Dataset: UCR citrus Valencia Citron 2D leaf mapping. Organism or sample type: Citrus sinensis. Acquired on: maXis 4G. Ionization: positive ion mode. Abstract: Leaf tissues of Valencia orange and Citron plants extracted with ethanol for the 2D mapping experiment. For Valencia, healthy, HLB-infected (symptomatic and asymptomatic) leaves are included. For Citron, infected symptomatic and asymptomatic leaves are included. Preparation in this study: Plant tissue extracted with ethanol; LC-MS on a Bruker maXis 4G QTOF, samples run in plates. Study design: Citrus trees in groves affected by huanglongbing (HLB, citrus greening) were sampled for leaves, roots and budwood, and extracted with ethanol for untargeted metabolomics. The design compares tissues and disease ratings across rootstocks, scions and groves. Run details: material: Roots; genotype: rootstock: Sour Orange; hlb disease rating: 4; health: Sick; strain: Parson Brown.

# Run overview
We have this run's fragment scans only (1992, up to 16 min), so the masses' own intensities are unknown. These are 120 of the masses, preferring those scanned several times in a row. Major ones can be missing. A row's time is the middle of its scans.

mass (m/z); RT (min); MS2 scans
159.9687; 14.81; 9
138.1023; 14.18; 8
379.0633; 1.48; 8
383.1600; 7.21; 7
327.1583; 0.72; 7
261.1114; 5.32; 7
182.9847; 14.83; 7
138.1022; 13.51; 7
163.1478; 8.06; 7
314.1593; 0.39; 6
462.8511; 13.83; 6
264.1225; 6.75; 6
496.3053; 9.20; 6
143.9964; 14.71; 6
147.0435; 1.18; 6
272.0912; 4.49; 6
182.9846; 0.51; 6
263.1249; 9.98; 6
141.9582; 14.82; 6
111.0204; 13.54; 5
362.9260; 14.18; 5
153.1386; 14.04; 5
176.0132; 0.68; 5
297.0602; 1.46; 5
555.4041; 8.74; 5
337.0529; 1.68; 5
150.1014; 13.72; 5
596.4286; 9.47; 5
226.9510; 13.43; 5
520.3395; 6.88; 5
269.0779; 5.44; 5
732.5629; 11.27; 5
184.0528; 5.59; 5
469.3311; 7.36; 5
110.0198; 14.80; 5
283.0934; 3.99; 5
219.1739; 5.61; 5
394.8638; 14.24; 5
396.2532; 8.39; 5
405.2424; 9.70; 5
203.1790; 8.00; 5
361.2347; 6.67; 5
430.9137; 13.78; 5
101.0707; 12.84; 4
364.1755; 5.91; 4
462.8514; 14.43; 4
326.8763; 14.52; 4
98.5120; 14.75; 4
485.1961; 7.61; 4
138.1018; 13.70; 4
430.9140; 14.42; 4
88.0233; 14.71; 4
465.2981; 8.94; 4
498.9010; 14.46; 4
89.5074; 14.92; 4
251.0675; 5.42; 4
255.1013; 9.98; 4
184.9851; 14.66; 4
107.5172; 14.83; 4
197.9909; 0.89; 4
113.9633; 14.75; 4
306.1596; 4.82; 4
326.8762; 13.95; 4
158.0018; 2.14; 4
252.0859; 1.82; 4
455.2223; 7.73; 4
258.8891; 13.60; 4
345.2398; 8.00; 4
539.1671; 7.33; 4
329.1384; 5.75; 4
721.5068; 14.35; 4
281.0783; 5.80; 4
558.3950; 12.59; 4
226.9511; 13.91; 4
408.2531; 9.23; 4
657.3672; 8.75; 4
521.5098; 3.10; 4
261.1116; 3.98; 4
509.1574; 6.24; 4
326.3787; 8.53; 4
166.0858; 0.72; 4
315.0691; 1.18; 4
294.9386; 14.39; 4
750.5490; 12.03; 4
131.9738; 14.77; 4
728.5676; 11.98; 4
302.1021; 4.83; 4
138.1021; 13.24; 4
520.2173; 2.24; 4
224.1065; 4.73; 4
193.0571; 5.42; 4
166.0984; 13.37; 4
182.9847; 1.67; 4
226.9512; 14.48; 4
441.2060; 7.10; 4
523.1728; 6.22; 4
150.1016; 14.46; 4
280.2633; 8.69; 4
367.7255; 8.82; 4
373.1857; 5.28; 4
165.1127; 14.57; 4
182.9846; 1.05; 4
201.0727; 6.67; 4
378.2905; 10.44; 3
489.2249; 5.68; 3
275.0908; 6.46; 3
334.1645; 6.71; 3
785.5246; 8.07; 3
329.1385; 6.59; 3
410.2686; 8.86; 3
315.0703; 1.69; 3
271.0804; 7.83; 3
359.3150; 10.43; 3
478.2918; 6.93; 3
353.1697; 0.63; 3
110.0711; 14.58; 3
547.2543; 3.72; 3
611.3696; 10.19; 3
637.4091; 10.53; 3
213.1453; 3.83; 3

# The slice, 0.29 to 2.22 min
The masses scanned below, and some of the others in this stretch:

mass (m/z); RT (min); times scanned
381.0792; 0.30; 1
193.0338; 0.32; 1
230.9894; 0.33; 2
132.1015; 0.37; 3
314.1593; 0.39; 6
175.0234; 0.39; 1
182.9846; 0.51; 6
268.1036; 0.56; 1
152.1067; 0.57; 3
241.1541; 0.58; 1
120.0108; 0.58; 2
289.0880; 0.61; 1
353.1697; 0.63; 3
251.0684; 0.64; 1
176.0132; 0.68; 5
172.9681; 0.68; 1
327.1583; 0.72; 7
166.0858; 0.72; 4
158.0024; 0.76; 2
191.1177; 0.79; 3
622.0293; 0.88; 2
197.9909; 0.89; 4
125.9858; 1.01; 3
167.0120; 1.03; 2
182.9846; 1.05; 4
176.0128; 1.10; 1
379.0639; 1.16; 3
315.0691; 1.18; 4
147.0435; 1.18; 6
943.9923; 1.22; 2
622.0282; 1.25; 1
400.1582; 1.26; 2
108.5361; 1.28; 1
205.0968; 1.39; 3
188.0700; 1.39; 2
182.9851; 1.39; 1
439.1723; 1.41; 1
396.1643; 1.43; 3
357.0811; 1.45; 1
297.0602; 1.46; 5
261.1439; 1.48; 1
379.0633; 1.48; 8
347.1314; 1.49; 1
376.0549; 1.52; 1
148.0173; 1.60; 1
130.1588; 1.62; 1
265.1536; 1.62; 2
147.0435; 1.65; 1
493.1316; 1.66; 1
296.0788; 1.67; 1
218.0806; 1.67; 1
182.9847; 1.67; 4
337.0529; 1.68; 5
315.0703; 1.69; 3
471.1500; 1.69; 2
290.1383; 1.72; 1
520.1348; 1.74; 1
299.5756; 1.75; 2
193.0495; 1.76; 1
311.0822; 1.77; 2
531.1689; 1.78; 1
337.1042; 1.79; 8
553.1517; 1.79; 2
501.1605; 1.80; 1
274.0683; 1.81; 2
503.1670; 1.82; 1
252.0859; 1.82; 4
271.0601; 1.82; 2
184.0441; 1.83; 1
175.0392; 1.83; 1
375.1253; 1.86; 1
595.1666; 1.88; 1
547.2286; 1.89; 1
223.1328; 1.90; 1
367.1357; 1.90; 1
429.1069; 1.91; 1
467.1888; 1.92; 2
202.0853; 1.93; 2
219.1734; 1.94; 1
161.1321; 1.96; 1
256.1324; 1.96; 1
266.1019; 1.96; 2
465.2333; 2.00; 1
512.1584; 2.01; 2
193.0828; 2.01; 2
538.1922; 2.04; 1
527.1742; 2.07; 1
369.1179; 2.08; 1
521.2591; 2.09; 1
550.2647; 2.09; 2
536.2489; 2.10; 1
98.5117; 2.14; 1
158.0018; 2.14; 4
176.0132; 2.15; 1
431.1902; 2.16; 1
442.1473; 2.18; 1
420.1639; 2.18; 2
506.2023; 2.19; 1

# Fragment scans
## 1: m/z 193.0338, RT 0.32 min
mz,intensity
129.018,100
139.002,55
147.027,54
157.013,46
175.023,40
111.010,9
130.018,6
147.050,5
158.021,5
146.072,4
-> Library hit: Citric acid; C6H8O7; [M+H]+; O=C(O)CC(O)(CC(=O)O)C(=O)O.
Peaks:
- 175.023 C6H7O6+ loss of H2O
- 157.013 C6H5O5+ loss of 2 H2O
- 147.027 C5H7O5+ loss of CH2O2
- 129.018 C5H5O4+ loss of CH2O2 + H2O

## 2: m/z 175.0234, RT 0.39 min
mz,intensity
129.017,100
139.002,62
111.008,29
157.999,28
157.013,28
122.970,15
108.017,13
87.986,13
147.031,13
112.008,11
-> Comes out with scan 1, and the two masses fit one molecule, C6H8O7, as [M+H]+ there and [M+H-H2O]+ here. That would make the ion C6H7O6+.
Peaks:
- 157.013 C6H5O5+ loss of H2O
- 129.017 C5H5O4+ loss of CH2O2
- 111.008 C5H3O3+ loss of CH2O2 + H2O

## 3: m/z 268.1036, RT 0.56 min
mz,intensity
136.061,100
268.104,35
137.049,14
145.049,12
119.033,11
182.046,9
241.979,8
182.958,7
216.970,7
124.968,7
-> Likely formula C10H13N5O4 ([M+H]+, ion C10H14N5O4+). (p = 0.92). Likely class: Purine nucleosides.
Peaks:
- 268.104 precursor
- 145.049 C6H9O4+ loss of C4H5N5
- 136.061 C5H6N5+ loss of C5H8O4
- 119.033 C4H7O4+ loss of C6H7N5
Chance of each structure for C10H13N5O4 [M+H]+:
- 0.25 Adenosine, Nc1ncnc2c1ncn2C1OC(CO)C(O)C1O
- 0.75 none of these

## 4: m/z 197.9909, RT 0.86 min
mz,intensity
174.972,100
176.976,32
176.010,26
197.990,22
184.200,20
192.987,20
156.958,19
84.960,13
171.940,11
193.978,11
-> Likely inorganic or metal-containing ion. A better scan would help confirm this. (p = 0.69)

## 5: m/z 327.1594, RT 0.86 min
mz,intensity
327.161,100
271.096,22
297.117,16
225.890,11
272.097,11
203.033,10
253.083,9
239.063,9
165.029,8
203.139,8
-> Best ion formula, uncertain: C20H23O4+.

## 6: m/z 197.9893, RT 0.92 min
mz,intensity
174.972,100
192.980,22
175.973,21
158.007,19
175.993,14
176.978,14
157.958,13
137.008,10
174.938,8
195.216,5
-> Likely inorganic or metal-containing ion. A better scan would help confirm this. (p = 0.76)

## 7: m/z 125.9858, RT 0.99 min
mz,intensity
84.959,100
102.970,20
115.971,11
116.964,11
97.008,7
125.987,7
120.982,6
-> Probably not a sample metabolite as such: calcium adduct ion, CaC3H4NO2+. A better scan would help confirm this. (p = 0.86)

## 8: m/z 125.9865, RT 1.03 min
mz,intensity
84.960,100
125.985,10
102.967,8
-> Probably not a sample metabolite as such: iron adduct ion, FeC3H6N2+. A better scan would help confirm this. (p = 0.85)

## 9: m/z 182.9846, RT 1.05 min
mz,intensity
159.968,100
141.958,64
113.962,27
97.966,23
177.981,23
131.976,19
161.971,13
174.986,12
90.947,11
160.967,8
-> Likely inorganic or metal-containing ion. (p = 0.80)

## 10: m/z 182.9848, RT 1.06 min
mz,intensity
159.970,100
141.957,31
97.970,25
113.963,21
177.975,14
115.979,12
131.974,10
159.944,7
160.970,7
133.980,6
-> Likely inorganic or metal-containing ion. (p = 0.80)

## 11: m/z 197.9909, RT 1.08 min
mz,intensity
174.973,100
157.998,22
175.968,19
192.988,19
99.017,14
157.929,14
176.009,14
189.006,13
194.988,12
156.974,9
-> Likely inorganic or metal-containing ion. A better scan would help confirm this. (p = 0.73)

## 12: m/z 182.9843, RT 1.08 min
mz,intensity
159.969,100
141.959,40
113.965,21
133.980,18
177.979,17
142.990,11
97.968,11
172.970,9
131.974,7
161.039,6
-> Likely inorganic or metal-containing ion. (p = 0.80)

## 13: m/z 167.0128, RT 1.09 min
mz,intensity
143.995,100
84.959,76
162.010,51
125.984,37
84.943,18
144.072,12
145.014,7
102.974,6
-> Likely inorganic or metal-containing ion. (p = 0.80)

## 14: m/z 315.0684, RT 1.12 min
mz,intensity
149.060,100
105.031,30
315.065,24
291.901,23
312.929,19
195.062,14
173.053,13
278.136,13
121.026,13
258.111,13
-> Best ion formula, uncertain: C13H15O9+. A better scan would help confirm this. Much of the strong signal is not assigned to this ion.

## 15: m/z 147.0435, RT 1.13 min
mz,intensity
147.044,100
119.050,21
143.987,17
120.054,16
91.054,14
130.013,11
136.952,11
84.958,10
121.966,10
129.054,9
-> Best ion formula, uncertain: C9H7O2+.

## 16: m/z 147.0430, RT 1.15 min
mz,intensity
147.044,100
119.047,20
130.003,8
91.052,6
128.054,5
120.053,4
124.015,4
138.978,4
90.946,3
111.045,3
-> Ion formula C9H7O2+; adduct and structure open. A better scan would help confirm this.

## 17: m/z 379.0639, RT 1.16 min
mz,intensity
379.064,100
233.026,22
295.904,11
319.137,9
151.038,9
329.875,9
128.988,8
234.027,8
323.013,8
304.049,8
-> Best ion formula, uncertain: C15H16NaO10+. A better scan would help confirm this.

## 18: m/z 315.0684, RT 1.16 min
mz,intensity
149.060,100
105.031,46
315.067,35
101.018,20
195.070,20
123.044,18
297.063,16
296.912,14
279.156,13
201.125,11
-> Ion formula C13H15O9+; adduct and structure open. A better scan would help confirm this.

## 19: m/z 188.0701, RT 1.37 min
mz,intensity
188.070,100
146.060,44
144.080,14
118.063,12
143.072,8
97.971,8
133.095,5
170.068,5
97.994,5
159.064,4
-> Ion formula C11H10NO2+; adduct and structure open. (p = 0.99).
Peaks:
- 188.070 precursor
- 146.060 C9H8NO+ loss of C2H2O
- 144.080 C10H10N+ loss of CO2

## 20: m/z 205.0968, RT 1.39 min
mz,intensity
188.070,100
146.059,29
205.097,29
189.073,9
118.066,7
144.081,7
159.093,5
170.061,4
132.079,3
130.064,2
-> Tryptophan, C11H12N2O2, [M+H]+, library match (level 2). SMILES NC(Cc1c[nH]c2ccccc12)C(=O)O Could also be O=C(O)CNCc1c[nH]c2ccccc12. (Organoheterocyclic compounds / Indoles and derivatives).
Peaks:
- 205.097 precursor
- 188.070 C11H10NO2+ loss of NH3
- 146.059 C9H8NO+ loss of C2H5NO
- 144.081 C10H10N+ loss of CH3NO2
- 132.079 C9H10N+ loss of C2H3NO2
- 130.064 C9H8N+ loss of C2H5NO2
- 118.066 C8H8N+ loss of C3H5NO2

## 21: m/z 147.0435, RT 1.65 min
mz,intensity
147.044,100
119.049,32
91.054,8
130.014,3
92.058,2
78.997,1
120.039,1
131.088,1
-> Ion formula C9H7O2+; adduct and structure open. (p = 1.00).
Peaks:
- 147.044 precursor
- 119.049 C8H7O+ loss of CO
- 91.054 C7H7+ loss of C2O2

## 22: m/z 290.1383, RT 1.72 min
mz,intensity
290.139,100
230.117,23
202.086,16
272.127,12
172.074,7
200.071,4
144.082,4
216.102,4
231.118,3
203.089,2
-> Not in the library, but it fragments like Dubinidine (COc1c2c(nc3ccccc13)OC(C(C)(O)CO)C2) offset by +14.0157 = +CH2. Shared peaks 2, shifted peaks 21. So [M+H]+ of C16H19NO4. The link is tentative.
Peaks:
- 290.139 precursor
- 272.127 C16H18NO3+ loss of H2O
- 230.117 C14H16NO2+ loss of C2H4O2
- 216.102 C13H14NO2+ loss of C3H6O2
- 202.086 C12H12NO2+ loss of C4H8O2
- 200.071 C12H10NO2+ loss of C4H10O2
- 172.074 C11H10NO+ loss of C5H10O3

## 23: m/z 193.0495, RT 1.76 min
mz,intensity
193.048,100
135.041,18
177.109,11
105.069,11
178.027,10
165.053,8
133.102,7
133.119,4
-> Best ion formula, uncertain: C10H9O4+.

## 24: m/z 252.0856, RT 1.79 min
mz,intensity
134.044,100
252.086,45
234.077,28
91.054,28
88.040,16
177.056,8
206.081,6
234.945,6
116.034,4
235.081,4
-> Formula C12H13NO5, ion [M+H]+. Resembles Phenylacetylaspartic acid (O=C(O)CC(NC(=O)Cc1ccccc1)C(=O)O) but not peak for peak; possibly an isomer.
Peaks:
- 252.086 precursor
- 234.077 C12H12NO4+ loss of H2O
- 206.081 C11H12NO3+ loss of CH2O2
- 134.044 C4H8NO4+ loss of C8H6O
- 116.034 C4H6NO3+ loss of C8H8O2
- 91.054 C7H7+ loss of C5H7NO5
- 88.040 C3H6NO2+ loss of C9H8O3

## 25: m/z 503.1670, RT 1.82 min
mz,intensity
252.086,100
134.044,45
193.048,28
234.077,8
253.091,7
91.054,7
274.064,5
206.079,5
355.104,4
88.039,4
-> Appears at about the same time as scan 24, and together they fit one molecule, C12H13NO5, as [M+H]+ there and [2M+H]+ here. The ion is then C24H27N2O10+.
Peaks:
- 252.086 C12H14NO5+
- 234.077 C12H12NO4+
- 206.079 C11H12NO3+
- 193.048 C10H9O4+
- 134.044 C4H8NO4+
- 91.054 C7H7+

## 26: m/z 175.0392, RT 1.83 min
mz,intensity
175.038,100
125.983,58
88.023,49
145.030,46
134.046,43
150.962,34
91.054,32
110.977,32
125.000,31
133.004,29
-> Best ion formula, uncertain: C10H7O3+. Possibly formed in the source.

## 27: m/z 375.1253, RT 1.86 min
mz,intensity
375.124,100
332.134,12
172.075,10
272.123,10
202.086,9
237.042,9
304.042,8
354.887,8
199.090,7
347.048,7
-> Best ion formula, uncertain: C14H24NaO10+. This ion alone may not settle the call.

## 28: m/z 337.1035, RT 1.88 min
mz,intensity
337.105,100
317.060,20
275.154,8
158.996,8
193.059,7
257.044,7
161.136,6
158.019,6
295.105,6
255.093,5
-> Best ion formula, uncertain: C18H18NaO5+. A better scan would help confirm this.

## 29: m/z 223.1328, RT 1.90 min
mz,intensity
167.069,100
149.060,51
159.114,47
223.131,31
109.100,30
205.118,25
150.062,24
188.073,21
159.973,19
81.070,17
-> Ion formula C13H19O3+; adduct and structure open.

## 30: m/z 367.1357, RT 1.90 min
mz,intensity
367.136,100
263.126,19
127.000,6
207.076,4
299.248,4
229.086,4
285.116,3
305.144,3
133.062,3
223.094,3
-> Best ion formula, uncertain: C16H24NaO8+. A better scan would help confirm this.

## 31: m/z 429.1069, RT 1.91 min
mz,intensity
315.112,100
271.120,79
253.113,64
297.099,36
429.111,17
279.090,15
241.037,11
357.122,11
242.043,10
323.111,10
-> Formula candidates: C16H21N4O8S+, score 0.13.

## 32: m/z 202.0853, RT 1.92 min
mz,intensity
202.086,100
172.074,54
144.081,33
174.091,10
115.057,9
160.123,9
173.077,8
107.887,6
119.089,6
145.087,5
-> Ion formula C12H12NO2+; adduct and structure open. A better scan would help confirm this. (p = 0.97).
Peaks:
- 202.086 precursor
- 174.091 C11H12NO+ loss of CO
- 172.074 C11H10NO+ loss of CH2O
- 144.081 C10H10N+ loss of C2H2O2

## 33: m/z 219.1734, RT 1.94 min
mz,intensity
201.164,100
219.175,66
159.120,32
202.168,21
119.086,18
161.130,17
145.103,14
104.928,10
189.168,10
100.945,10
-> Ion formula C15H23O+; adduct and structure open. (p = 0.97).
Peaks:
- 219.175 precursor
- 201.164 C15H21+ loss of H2O
- 119.086 C9H11+ loss of C6H12O

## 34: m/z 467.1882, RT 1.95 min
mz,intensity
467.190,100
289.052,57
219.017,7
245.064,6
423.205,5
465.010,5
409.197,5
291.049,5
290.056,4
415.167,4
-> Best ion formula, uncertain: C21H32NaO10+. This ion alone may not settle the call. (p = 0.50).
Peaks:
- 467.190 precursor
- 291.049 C12H12NaO7+ loss of C9H20O3

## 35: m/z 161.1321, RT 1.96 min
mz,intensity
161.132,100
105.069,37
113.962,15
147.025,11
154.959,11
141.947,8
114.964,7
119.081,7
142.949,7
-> Best ion formula, uncertain: C12H17+.

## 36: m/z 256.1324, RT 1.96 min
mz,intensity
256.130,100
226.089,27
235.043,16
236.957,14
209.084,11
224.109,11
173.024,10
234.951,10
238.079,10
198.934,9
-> Ion formula C16H18NO2+; adduct and structure open. A better scan would help confirm this.

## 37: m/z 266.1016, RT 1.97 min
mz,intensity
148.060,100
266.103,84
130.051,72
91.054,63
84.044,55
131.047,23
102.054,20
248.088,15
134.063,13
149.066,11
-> [M+H]+ of C13H15NO5, probably N-Phenylacetylglutamic acid, O=C(O)CCC(NC(=O)Cc1ccccc1)C(=O)O. (p = 0.81). Likely class: Carboxylic acids and derivatives.
Peaks:
- 266.103 precursor
- 148.060 C5H10NO4+ loss of C8H6O
- 130.051 C5H8NO3+ loss of C8H8O2
- 102.054 C4H8NO2+ loss of C9H8O3
- 91.054 C7H7+ benzyl/tropylium
- 84.044 C4H6NO+ loss of C9H10O4
Chance of each structure for C13H15NO5 [M+H]+:
- 0.81 N-Phenylacetylglutamic acid, O=C(O)CCC(NC(=O)Cc1ccccc1)C(=O)O
- 0.19 none of these

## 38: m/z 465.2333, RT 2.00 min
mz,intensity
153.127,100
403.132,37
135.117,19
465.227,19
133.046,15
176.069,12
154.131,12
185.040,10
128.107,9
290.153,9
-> Best ion formula, uncertain: C21H37O11+. (p = 0.77).
Peaks:
- 465.227 precursor
- 153.127 C10H17O+
- 135.117 C10H15+

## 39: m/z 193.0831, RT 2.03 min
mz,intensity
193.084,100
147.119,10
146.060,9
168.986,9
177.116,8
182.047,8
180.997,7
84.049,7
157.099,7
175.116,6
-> Ion formula C9H14NaO3+; adduct and structure open. This ion alone may not settle the call.

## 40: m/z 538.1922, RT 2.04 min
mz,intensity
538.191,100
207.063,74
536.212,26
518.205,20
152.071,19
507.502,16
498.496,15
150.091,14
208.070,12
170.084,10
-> Best ion formula, uncertain: C25H32NO12+. A better scan would help confirm this.

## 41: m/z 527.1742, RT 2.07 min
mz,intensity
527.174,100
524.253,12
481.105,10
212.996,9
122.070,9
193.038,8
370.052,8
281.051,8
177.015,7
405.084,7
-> Ion formula C22H32NaO13+; adduct and structure open. This ion alone may not settle the call.

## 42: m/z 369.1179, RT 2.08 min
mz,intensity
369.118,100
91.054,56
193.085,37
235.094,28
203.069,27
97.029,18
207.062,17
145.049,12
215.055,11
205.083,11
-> Best ion formula, uncertain: C17H21O9+. (p = 0.83).
Peaks:
- 369.118 precursor
- 235.094 C13H15O4+ loss of C4H6O5
- 215.055 C9H11O6+ loss of C8H10O3
- 203.069 C12H11O3+ loss of C5H10O6
- 193.085 C11H13O3+ loss of C6H8O6
- 145.049 C6H9O4+
- 97.029 C5H5O2+
- 91.054 C7H7+

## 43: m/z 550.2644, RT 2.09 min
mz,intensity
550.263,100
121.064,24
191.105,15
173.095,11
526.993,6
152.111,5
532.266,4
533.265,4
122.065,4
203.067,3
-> Likely formula C14H18O5 ([2M+NH4]+, ion C28H40NO10+). This ion alone may not settle the call. (p = 0.78).
Peaks:
- 550.263 precursor
- 191.105 C12H15O2+
- 173.095 C12H13O+
- 121.064 C8H9O+

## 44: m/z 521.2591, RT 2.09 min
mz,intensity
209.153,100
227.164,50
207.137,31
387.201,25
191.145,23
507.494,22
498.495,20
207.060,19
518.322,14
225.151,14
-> Ion formula C24H41O12+; adduct and structure open. (p = 0.96).
Peaks:
- 387.201 C19H31O8+ loss of C5H10O4
- 227.164 C13H23O3+
- 209.153 C13H21O2+
- 207.137 C13H19O2+
Chance of each structure for C24H40O12 [M+H]+:
- 0.14 CC1=CC(=O)CC(C)(C)C1(O)CCC(C)OC1OC(COC2OC(CO)C(O)C2O)C(O)C(O)C1O
- 0.07 7,8-Dihydrovomifoliol 9-[apiosyl-(1->6)-glucoside], CC1=CC(=O)CC(C)(C)C1(O)CCC(C)OC1OC(COC2OCC(O)(CO)C2O)C(O)C(O)C1O
- 0.04 CC(C=CC12OC1(C)CC(O)CC2(C)C)OC1OC(CO)C(O)C(O)C1OC1OCC(O)(CO)C1O
- 0.75 none of these

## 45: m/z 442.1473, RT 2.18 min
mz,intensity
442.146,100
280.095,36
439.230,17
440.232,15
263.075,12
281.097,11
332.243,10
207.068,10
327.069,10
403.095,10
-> Likely formula C21H25NO8 ([M+Na]+, ion C21H25NNaO8+). (p = 0.93) Likely class: Organooxygen compounds. This ion alone may not settle the call.

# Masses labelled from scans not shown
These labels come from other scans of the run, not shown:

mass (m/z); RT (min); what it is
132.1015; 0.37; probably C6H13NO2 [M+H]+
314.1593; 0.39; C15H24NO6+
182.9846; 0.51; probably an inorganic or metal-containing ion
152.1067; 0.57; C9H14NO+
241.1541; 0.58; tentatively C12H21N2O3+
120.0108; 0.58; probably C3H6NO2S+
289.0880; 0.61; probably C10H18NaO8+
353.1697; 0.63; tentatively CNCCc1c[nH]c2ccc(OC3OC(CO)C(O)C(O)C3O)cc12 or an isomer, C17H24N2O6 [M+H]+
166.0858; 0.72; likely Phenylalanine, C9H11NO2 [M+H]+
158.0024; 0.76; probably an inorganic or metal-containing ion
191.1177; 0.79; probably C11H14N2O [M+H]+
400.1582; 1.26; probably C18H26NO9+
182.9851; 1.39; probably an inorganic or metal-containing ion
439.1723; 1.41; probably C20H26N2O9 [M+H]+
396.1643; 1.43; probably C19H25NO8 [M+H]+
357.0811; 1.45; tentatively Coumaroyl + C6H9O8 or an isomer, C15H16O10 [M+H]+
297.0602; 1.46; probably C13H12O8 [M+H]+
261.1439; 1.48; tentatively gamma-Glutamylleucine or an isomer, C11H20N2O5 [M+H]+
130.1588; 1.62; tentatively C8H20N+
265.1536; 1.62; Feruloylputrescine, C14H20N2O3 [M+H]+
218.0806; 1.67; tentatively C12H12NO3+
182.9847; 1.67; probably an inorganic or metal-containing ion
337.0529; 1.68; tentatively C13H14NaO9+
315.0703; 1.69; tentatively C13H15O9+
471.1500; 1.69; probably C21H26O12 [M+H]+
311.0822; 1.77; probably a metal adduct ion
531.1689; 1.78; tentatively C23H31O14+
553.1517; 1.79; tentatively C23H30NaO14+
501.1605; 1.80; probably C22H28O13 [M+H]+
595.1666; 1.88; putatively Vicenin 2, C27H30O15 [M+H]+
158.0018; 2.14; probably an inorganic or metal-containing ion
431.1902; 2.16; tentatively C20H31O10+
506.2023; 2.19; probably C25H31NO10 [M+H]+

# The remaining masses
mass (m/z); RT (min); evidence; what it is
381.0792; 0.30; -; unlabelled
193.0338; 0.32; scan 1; putatively Citric acid, C6H8O7 [M+H]+
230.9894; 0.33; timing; probably [M+K]+ of the molecule that gives 193.0338 (putatively Citric acid)
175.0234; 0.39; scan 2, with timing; probably [M+H-H2O]+ of the molecule that gives 193.0338 (putatively Citric acid)
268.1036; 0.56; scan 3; probably C10H13N5O4 [M+H]+
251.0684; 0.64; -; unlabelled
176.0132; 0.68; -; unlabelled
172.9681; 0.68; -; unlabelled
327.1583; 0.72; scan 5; tentatively C20H23O4+
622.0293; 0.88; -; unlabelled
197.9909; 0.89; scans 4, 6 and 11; probably an inorganic or metal-containing ion
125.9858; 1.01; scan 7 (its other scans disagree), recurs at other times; probably a calcium adduct ion (perhaps background, or a peak's tail)
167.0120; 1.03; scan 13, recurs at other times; probably an inorganic or metal-containing ion (perhaps background, or a peak's tail)
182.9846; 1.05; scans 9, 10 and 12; probably an inorganic or metal-containing ion
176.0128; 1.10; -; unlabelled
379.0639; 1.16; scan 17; tentatively C15H16NaO10+
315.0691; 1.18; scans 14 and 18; tentatively C13H15O9+ (the spectrum may be mixed)
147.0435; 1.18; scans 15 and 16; tentatively C9H7O2+
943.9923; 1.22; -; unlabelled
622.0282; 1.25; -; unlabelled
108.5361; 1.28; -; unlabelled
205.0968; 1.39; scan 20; putatively Tryptophan or an isomer, C11H12N2O2 [M+H]+
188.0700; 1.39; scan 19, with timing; probably [M+H-NH3]+ of the molecule that gives 205.0968 (putatively Tryptophan or an isomer)
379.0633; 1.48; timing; probably [M+Na]+ of the molecule that gives 357.0811 (tentatively Coumaroyl + C6H9O8 or an isomer)
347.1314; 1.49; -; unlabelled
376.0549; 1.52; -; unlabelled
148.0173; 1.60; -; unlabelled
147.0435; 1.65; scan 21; C9H7O2+
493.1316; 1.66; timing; probably [M+Na]+ of the molecule that gives 471.1500 (C21H26O12)
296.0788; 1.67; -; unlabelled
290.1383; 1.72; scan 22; probably C16H19NO4 [M+H]+
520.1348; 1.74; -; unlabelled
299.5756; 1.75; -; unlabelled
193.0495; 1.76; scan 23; tentatively C10H9O4+
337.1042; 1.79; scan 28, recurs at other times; tentatively C18H18NaO5+ (perhaps background, or a peak's tail)
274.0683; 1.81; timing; probably [M+Na]+ of the molecule that gives 252.0859 (tentatively Phenylacetylaspartic acid or an isomer)
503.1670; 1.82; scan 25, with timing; probably [2M+H]+ of the molecule that gives 252.0859 (tentatively Phenylacetylaspartic acid or an isomer)
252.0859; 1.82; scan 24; tentatively Phenylacetylaspartic acid or an isomer, C12H13NO5 [M+H]+
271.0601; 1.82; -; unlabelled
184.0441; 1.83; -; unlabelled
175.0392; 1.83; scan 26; tentatively C10H7O3+
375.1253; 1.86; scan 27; tentatively C14H24NaO10+
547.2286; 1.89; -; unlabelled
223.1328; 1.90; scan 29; probably C13H19O3+
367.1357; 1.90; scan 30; tentatively C16H24NaO8+
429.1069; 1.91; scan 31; unlabelled
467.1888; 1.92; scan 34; tentatively C21H32NaO10+
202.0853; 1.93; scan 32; probably C12H12NO2+
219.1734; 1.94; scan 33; C15H23O+
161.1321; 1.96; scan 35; tentatively C12H17+
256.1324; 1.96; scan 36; probably C16H18NO2+
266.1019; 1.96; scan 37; likely N-Phenylacetylglutamic acid, C13H15NO5 [M+H]+
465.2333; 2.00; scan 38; tentatively C21H37O11+
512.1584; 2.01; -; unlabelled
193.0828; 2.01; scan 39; probably C9H14NaO3+
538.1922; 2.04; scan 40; tentatively C25H32NO12+
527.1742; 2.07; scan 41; probably C22H32NaO13+
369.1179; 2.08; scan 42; tentatively C17H21O9+
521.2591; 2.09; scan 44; C24H41O12+
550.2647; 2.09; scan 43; probably C14H18O5 [2M+NH4]+
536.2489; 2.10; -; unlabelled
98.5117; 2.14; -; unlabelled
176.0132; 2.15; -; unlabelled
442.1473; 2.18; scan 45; probably C21H25NO8 [M+Na]+
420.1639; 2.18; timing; probably [M+H]+ of the molecule that gives 442.1473 (C21H25NO8)

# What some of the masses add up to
- At 0.32 min, 3 masses probably come from one molecule, putatively Citric acid (C6H8O7): 193.0338 [M+H]+, 230.9894 [M+K]+ and 175.0234 [M+H-H2O]+.
- At 1.39 min, 2 masses probably come from one molecule, putatively Tryptophan or an isomer (C11H12N2O2): 205.0968 [M+H]+ and 188.0700 [M+H-NH3]+.
- At 1.45 min, 2 masses probably come from one molecule, tentatively Coumaroyl + C6H9O8 or an isomer (C15H16O10): 357.0811 [M+H]+ and 379.0633 [M+Na]+.
- At 1.69 min, 2 masses probably come from one molecule, C21H26O12: 471.1500 [M+H]+ and 493.1316 [M+Na]+.
- At 1.82 min, 3 masses probably come from one molecule, tentatively Phenylacetylaspartic acid or an isomer (C12H13NO5): 252.0859 [M+H]+, 274.0683 [M+Na]+ and 503.1670 [2M+H]+.
- At 2.18 min, 2 masses probably come from one molecule, C21H25NO8: 442.1473 [M+Na]+ and 420.1639 [M+H]+.